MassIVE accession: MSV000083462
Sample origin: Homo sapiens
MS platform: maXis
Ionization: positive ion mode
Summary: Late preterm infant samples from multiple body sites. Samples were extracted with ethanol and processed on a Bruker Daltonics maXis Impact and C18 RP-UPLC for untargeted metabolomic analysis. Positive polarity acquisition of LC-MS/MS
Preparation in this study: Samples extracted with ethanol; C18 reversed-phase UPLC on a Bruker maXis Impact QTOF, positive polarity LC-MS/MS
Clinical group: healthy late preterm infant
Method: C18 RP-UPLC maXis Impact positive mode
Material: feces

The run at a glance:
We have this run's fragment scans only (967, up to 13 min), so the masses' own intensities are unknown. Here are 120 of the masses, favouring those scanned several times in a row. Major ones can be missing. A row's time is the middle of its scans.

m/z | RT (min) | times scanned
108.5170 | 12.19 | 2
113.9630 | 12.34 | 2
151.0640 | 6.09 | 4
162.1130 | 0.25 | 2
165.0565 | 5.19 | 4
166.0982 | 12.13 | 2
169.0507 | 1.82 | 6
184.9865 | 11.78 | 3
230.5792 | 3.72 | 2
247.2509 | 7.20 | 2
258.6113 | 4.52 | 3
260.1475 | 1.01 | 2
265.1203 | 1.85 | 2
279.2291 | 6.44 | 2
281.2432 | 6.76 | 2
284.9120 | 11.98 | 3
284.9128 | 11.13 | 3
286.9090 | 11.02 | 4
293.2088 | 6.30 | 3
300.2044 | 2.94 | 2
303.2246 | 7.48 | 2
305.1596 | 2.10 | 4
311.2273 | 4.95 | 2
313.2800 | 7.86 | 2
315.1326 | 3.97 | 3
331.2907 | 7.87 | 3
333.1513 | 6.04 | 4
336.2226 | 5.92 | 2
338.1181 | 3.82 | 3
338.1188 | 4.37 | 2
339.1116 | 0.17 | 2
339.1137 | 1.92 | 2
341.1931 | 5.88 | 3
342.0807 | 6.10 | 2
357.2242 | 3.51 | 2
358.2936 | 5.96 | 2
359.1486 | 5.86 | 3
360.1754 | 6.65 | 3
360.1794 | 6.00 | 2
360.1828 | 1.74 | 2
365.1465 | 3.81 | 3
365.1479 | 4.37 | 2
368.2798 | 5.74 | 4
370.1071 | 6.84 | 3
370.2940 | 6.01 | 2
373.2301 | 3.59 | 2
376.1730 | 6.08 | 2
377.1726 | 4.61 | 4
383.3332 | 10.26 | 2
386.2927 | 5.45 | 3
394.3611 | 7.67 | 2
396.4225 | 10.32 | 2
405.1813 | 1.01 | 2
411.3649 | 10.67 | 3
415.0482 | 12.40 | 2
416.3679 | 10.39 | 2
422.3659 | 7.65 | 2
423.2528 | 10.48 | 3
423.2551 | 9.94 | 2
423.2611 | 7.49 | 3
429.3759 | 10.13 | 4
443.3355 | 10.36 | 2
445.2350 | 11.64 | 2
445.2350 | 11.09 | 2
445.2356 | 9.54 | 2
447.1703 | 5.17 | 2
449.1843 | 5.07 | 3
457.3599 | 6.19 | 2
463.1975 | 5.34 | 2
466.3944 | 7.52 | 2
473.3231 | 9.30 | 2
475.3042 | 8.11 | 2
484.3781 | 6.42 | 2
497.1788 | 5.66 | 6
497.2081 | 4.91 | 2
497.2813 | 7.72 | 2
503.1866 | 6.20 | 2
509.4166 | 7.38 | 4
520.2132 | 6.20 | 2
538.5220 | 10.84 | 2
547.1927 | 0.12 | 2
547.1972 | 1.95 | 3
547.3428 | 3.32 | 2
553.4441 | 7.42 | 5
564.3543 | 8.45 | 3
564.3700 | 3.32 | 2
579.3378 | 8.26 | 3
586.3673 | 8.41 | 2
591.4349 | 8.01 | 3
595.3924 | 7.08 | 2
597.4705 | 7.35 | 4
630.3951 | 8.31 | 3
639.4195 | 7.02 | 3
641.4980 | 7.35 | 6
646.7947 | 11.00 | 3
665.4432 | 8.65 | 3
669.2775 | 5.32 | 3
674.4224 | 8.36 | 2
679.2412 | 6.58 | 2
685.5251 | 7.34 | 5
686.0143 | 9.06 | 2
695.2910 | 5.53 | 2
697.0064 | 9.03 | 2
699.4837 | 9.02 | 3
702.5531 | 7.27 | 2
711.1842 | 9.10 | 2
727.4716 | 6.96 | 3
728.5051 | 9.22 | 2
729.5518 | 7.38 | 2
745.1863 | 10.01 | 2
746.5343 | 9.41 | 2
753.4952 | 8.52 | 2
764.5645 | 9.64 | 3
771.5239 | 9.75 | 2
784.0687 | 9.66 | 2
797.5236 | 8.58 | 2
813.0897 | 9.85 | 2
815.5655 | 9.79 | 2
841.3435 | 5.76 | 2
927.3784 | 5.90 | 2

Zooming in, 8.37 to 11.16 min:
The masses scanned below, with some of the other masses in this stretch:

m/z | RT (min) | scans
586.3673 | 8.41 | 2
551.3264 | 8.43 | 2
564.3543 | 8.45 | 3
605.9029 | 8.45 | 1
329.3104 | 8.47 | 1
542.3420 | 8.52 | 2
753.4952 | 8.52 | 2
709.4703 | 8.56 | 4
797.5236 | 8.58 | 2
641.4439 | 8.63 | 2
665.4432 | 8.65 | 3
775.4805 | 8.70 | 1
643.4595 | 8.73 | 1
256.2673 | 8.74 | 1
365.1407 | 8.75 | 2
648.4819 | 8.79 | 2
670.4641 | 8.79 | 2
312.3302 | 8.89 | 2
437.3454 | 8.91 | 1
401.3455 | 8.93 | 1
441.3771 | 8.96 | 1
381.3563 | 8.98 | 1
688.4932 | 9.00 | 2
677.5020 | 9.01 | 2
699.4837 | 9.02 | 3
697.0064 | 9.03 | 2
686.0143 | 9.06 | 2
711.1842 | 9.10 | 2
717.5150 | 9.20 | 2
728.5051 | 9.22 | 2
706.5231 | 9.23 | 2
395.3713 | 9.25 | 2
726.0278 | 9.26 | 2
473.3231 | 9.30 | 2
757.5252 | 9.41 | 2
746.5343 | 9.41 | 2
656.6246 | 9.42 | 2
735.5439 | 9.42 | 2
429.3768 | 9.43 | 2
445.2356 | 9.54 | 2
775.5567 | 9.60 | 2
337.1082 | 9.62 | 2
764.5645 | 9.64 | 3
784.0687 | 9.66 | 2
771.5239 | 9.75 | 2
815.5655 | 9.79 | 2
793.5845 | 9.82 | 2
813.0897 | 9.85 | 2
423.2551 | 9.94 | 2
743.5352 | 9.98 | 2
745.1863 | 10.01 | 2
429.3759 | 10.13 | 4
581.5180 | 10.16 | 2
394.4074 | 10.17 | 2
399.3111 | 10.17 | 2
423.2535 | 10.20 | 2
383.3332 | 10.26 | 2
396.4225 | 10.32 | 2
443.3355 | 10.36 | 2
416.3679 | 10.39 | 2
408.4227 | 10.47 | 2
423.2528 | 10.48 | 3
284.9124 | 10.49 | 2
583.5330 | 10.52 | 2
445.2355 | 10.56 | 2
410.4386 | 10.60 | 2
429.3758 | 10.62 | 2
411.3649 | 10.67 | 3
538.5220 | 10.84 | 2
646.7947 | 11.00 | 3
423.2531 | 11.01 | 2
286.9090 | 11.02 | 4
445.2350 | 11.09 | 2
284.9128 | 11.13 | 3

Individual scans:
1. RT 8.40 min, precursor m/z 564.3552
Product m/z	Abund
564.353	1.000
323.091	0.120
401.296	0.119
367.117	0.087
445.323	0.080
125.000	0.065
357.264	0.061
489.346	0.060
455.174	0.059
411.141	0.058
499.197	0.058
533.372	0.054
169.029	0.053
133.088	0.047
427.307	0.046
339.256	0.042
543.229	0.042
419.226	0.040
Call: No annotation.

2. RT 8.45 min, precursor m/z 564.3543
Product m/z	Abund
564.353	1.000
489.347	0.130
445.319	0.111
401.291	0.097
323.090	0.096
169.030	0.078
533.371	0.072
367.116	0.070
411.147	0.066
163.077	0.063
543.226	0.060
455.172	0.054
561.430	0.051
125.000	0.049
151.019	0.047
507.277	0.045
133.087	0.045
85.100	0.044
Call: By mass alone: 85.100 C6H13+.

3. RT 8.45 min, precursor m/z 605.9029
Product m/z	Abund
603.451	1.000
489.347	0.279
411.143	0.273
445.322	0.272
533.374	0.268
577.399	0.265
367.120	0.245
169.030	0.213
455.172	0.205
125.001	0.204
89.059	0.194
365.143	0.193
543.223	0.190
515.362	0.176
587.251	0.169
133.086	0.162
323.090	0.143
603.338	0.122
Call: By mass alone: 89.059 C4H9O2+.

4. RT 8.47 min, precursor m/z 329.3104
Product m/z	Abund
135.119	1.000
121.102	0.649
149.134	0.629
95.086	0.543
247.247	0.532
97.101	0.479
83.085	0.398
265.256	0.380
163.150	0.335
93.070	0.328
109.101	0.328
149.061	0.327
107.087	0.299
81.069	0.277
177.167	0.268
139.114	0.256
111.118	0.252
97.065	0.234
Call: By mass alone: 121.102 C9H13+, 111.118 C8H15+, 107.087 C8H11+, 97.101 C7H13+, 83.085 C6H11+.

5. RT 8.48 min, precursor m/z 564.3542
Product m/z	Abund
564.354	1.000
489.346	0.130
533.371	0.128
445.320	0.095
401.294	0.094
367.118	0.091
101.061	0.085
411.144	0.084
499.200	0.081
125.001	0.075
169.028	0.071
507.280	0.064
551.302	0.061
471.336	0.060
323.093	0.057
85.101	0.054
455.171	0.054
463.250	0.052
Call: By mass alone: 85.101 C6H13+.

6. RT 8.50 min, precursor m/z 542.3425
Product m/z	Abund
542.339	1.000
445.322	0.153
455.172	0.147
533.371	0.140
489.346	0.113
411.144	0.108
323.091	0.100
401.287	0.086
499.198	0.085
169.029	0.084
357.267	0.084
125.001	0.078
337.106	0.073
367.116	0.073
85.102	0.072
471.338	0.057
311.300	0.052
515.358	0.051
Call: By mass alone: 85.102 C6H13+.

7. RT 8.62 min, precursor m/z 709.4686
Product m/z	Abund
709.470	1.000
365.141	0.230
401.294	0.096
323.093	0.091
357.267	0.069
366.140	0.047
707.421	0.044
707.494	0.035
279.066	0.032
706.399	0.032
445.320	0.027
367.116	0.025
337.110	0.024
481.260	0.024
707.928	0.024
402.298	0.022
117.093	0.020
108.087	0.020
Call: Formula candidates: C43H65O8+ 0.12.

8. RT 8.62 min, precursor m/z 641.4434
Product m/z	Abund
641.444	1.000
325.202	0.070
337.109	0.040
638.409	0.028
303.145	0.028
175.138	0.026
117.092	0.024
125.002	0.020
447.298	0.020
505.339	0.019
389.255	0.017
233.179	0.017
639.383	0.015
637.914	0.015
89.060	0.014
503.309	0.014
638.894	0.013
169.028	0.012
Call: By mass alone: 89.060 C4H9O2+.

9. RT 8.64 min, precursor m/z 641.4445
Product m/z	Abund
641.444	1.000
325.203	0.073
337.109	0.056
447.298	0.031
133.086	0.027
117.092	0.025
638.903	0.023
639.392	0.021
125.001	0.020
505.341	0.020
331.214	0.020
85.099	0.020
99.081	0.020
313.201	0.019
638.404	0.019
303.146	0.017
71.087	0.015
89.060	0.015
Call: By mass alone: 89.060 C4H9O2+, 85.099 C6H13+, 71.087 C5H11+.

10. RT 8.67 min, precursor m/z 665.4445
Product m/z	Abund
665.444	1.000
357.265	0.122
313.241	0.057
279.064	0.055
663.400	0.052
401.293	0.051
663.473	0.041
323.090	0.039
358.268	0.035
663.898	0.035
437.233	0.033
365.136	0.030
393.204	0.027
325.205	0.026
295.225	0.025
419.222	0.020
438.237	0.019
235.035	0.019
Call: Formula candidates: C41H61O7+ 0.10.

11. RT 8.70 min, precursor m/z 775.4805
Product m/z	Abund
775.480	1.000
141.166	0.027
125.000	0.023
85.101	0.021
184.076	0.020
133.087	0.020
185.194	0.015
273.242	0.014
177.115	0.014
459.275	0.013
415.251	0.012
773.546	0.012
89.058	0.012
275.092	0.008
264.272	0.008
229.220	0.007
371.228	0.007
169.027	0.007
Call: By mass alone: 141.166 C10H21+, 89.058 C4H9O2+, 85.101 C6H13+.

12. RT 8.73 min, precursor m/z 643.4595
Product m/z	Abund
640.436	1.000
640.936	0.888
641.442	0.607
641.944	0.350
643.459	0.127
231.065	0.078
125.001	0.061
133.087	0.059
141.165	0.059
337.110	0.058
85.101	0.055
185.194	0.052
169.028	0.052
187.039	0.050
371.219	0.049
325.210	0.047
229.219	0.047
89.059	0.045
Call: By mass alone: 141.165 C10H21+, 85.101 C6H13+.

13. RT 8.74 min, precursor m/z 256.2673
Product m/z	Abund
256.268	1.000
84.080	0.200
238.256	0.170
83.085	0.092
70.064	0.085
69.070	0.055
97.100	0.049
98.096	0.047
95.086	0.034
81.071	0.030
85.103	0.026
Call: Precursor loses H2O to 238.256. By mass alone: 85.103 C6H13+.

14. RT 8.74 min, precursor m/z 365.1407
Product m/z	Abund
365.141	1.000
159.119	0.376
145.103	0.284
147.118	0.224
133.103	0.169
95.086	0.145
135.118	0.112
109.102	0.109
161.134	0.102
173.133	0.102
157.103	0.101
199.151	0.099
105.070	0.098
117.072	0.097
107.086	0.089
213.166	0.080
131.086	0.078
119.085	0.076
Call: Best ion formula, uncertain: C22H21O5+. (p = 0.64)

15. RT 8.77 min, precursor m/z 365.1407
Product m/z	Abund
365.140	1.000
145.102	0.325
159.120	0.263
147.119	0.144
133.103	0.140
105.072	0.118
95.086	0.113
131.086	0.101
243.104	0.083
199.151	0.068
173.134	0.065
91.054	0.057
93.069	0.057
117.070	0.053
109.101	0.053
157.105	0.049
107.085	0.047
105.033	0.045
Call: Best ion formula, uncertain: C22H21O5+. (p = 0.68)

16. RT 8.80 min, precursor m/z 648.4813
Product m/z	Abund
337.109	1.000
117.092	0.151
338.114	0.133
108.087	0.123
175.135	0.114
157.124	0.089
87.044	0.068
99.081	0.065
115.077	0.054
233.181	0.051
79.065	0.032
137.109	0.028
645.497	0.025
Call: By mass alone: 157.124 C9H17O2+, 87.044 C4H7O2+.

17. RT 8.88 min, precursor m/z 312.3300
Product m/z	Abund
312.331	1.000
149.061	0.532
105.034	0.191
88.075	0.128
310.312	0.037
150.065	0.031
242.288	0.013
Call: Ion formula C20H42NO+; adduct and structure open. This scan alone may not settle the call.

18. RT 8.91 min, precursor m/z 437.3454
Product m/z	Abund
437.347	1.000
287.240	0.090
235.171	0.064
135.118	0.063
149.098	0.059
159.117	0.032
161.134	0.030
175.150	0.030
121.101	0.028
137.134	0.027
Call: Ion formula C30H45O2+; adduct and structure open. This scan alone may not settle the call. (p = 0.95).
Chance of each structure for C30H44O2 [M+H]+:
  CC1CCC2(C)CCC3(C)C(=CC(=O)C4C5(C)C=CC(=O)C(C)(C)C5CCC43C)C2C1C (in silico) 0.08
  CC1(C)CCC2(C)CCC3(C)C(=CC(=O)C4C5(C)C=CC(=O)C(C)(C)C5CCC43C)C2C1 (in silico) 0.05
  something else 0.87

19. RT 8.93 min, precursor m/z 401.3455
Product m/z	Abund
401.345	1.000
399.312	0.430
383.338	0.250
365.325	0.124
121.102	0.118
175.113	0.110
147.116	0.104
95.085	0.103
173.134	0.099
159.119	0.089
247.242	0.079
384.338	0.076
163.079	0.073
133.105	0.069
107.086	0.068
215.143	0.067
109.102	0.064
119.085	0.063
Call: Precursor loses H2O to 383.338, 2 H2O to 365.325. Ion formula C27H45O2+; adduct and structure open. (p = 0.98) Likely class: Steroids and steroid derivatives. This scan alone may not settle the call.

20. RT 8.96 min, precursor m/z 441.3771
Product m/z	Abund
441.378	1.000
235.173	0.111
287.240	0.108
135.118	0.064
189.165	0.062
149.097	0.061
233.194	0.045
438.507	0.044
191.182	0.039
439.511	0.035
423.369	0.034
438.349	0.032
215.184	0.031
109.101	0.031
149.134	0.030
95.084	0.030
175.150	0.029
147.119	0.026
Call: Precursor loses H2O to 423.369. Tentatively 11-oxo-alpha-amyrin, CC1CCC2(C)CCC3(C)C(=CC(=O)C4C5(C)CCC(O)C(C)(C)C5CCC43C)C2C1C (C30H48O2, [M+H]+). (p = 0.70). Likely class: Prenol lipids.
Chance of each structure for C30H48O2 [M+H]+:
  11-oxo-alpha-amyrin, CC1CCC2(C)CCC3(C)C(=CC(=O)C4C5(C)CCC(O)C(C)(C)C5CCC43C)C2C1C 0.70
  11-oxo-beta-amyrin, CC1(C)CCC2(C)CCC3(C)C(=CC(=O)C4C5(C)CCC(O)C(C)(C)C5CCC43C)C2C1 0.16
  something else 0.14

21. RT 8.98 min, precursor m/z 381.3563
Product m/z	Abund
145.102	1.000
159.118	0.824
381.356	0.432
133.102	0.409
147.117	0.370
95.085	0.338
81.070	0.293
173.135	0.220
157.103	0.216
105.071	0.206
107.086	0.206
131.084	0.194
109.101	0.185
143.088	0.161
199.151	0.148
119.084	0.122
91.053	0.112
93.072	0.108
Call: Likely formula C28H48O2 ([M+H-2H2O]+, ion C28H45+). (p = 0.72)

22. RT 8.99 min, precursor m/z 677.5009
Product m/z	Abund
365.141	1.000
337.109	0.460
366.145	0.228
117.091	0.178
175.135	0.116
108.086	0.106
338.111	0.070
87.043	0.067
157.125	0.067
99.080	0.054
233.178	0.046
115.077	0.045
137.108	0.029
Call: Best ion formula, uncertain: C37H70N2NaO7+. This scan alone may not settle the call.

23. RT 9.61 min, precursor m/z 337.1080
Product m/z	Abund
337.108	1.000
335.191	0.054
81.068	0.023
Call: Best ion formula, uncertain: C18H18NaO5+. This scan alone may not settle the call.

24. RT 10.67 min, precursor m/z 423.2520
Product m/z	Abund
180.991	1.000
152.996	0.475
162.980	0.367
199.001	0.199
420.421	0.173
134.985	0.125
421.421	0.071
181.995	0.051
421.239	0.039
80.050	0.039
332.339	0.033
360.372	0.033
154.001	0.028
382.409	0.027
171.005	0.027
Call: Tentatively dibutyl 2-dibutoxyphosphorylbutanedioate, CCCCOC(=O)CC(C(=O)OCCCC)P(=O)(OCCCC)OCCCC (C20H39O7P, [M+H]+). This scan alone may not settle the call. (p = 0.57).
Chance of each structure for C20H39O7P [M+H]+:
  dibutyl 2-dibutoxyphosphorylbutanedioate, CCCCOC(=O)CC(C(=O)OCCCC)P(=O)(OCCCC)OCCCC 0.57
  something else 0.43

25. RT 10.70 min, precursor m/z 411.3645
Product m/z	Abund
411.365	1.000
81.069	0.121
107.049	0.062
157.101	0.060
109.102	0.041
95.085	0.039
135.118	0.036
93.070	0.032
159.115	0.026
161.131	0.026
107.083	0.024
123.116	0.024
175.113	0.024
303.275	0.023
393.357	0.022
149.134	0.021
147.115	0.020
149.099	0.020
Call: Precursor loses H2O to 393.357. Best ion formula, uncertain: C29H47O+. (p = 0.74).
Chance of each structure for C29H46O [M+H]+:
  C=C(CCC(C)C1CC1C)C1CCC2C3CC=C4CC(O)CCC4(C)C3CCC12C 0.10
  Stigmasta-7,22E,25-trien-3beta-ol, C=C(C)C(C=CC(C)C1CCC2C3=CCC4CC(O)CCC4(C)C3CCC21C)CC 0.09
  C=C(C)C(C=CC(C)C1CCC2C3=CCC4CCCC(O)C4(C)C3CCC21C)CC 0.08
  something else 0.73

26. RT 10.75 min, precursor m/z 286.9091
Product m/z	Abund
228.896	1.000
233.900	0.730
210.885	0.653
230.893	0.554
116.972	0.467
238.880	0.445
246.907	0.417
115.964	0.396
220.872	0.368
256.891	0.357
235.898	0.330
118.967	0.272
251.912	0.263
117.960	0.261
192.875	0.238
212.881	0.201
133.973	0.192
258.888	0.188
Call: Reads as inorganic or metal-containing ion. (p = 0.80)

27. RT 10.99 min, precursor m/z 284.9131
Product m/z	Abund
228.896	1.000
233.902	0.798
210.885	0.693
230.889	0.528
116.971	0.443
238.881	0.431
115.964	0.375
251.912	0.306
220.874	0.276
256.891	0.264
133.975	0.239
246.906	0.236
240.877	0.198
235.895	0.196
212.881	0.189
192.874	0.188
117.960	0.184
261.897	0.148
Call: Reads as inorganic or metal-containing ion. (p = 0.80)

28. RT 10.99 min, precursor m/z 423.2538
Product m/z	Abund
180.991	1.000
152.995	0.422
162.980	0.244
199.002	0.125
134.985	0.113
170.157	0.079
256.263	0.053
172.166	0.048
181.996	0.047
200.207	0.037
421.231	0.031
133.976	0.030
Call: Tentatively dibutyl 2-dibutoxyphosphorylbutanedioate, CCCCOC(=O)CC(C(=O)OCCCC)P(=O)(OCCCC)OCCCC (C20H39O7P, [M+H]+). This scan alone may not settle the call. (p = 0.58).
Chance of each structure for C20H39O7P [M+H]+:
  dibutyl 2-dibutoxyphosphorylbutanedioate, CCCCOC(=O)CC(C(=O)OCCCC)P(=O)(OCCCC)OCCCC 0.58
  something else 0.42

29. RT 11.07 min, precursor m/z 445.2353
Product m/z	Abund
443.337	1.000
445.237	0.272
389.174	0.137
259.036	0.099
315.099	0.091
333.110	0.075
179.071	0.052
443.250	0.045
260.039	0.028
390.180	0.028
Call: Precursor loses C4H8 to 389.174. Best ion formula, uncertain: C20H39NaO7P+. This scan alone may not settle the call. Much of the strong signal is not assigned to this ion.

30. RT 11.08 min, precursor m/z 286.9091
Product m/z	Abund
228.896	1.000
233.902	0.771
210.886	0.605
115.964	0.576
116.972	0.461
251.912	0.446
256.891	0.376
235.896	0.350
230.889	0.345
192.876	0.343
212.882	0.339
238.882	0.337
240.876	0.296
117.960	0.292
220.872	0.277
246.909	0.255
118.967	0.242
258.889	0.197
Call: Reads as inorganic or metal-containing ion. (p = 0.80)

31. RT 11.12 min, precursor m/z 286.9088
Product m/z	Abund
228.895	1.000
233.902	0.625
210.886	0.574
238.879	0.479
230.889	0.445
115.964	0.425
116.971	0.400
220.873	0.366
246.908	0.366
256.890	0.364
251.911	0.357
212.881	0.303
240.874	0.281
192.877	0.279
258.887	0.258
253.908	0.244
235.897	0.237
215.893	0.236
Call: Reads as inorganic or metal-containing ion. (p = 0.80)

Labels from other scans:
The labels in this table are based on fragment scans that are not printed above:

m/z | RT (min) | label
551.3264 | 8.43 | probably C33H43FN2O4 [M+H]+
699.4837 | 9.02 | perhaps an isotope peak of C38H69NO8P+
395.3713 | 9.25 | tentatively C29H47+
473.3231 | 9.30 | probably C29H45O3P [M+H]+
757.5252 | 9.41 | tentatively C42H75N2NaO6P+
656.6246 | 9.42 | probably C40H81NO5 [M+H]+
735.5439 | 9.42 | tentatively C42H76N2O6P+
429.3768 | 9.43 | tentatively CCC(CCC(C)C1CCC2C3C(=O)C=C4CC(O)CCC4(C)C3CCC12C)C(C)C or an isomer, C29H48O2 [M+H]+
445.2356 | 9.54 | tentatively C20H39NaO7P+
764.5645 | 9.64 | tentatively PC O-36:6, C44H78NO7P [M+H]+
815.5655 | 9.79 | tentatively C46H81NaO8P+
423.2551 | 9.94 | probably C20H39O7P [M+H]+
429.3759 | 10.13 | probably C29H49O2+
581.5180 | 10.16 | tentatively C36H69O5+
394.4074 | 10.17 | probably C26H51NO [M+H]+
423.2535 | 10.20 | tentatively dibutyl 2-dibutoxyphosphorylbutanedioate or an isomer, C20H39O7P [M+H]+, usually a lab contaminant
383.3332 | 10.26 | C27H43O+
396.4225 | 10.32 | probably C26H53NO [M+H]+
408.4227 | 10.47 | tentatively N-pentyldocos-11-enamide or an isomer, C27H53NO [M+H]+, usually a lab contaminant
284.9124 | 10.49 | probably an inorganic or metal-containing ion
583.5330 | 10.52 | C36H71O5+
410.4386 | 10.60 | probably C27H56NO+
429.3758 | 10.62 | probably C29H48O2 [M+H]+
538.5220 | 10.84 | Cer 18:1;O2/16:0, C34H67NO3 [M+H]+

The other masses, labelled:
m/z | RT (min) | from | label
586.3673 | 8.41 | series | likely a PEG-type polymer or detergent, in a series with steps of C2H4O
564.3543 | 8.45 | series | likely a PEG-type polymer or detergent, in a series with steps of C2H4O
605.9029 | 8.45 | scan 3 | no label
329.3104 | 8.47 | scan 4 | no label
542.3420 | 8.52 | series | likely a PEG-type polymer or detergent, in a series with steps of C2H4O
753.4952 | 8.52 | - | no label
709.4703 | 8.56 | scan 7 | no label
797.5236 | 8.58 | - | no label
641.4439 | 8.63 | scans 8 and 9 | no label
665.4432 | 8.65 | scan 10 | no label
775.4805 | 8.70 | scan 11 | no label
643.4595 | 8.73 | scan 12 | no label
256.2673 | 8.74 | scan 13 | no label
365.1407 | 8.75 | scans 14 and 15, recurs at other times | tentatively C22H21O5+ (perhaps background, or a peak's tail)
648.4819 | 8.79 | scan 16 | no label
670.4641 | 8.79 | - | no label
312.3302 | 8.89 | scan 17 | probably C20H42NO+
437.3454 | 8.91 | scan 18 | probably C30H45O2+
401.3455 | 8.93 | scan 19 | probably C27H45O2+
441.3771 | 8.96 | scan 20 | tentatively 11-oxo-alpha-amyrin, C30H48O2 [M+H]+
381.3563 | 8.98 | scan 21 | probably C28H48O2 [M+H-2H2O]+
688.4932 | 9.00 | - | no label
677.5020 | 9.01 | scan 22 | tentatively C37H70N2NaO7+
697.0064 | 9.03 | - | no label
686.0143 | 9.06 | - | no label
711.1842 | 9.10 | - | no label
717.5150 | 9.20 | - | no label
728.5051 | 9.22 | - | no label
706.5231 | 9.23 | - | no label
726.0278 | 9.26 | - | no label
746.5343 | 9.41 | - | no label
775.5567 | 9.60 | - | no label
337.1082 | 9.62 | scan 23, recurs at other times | tentatively C18H18NaO5+ (perhaps background, or a peak's tail)
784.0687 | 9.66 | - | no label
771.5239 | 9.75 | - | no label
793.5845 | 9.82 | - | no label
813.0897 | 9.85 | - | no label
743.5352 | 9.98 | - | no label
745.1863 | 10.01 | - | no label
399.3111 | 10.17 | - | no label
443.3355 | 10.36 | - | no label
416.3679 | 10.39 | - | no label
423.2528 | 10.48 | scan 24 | tentatively dibutyl 2-dibutoxyphosphorylbutanedioate, C20H39O7P [M+H]+, usually a lab contaminant
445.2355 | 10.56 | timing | probably [M+Na]+ of the molecule that gives 423.2528 (tentatively dibutyl 2-dibutoxyphosphorylbutanedioate), usually a lab contaminant
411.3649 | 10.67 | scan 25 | tentatively C29H47O+
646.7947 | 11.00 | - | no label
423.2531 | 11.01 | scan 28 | tentatively dibutyl 2-dibutoxyphosphorylbutanedioate, C20H39O7P [M+H]+, usually a lab contaminant
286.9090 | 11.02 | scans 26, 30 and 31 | probably an inorganic or metal-containing ion
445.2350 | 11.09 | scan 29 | tentatively C20H39NaO7P+ (the spectrum may be mixed)
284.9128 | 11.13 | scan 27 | probably an inorganic or metal-containing ion

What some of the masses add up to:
- At 10.48 min, 2 masses probably come from one molecule, tentatively dibutyl 2-dibutoxyphosphorylbutanedioate (C20H39O7P), usually a lab contaminant: 423.2528 [M+H]+ and 445.2355 [M+Na]+.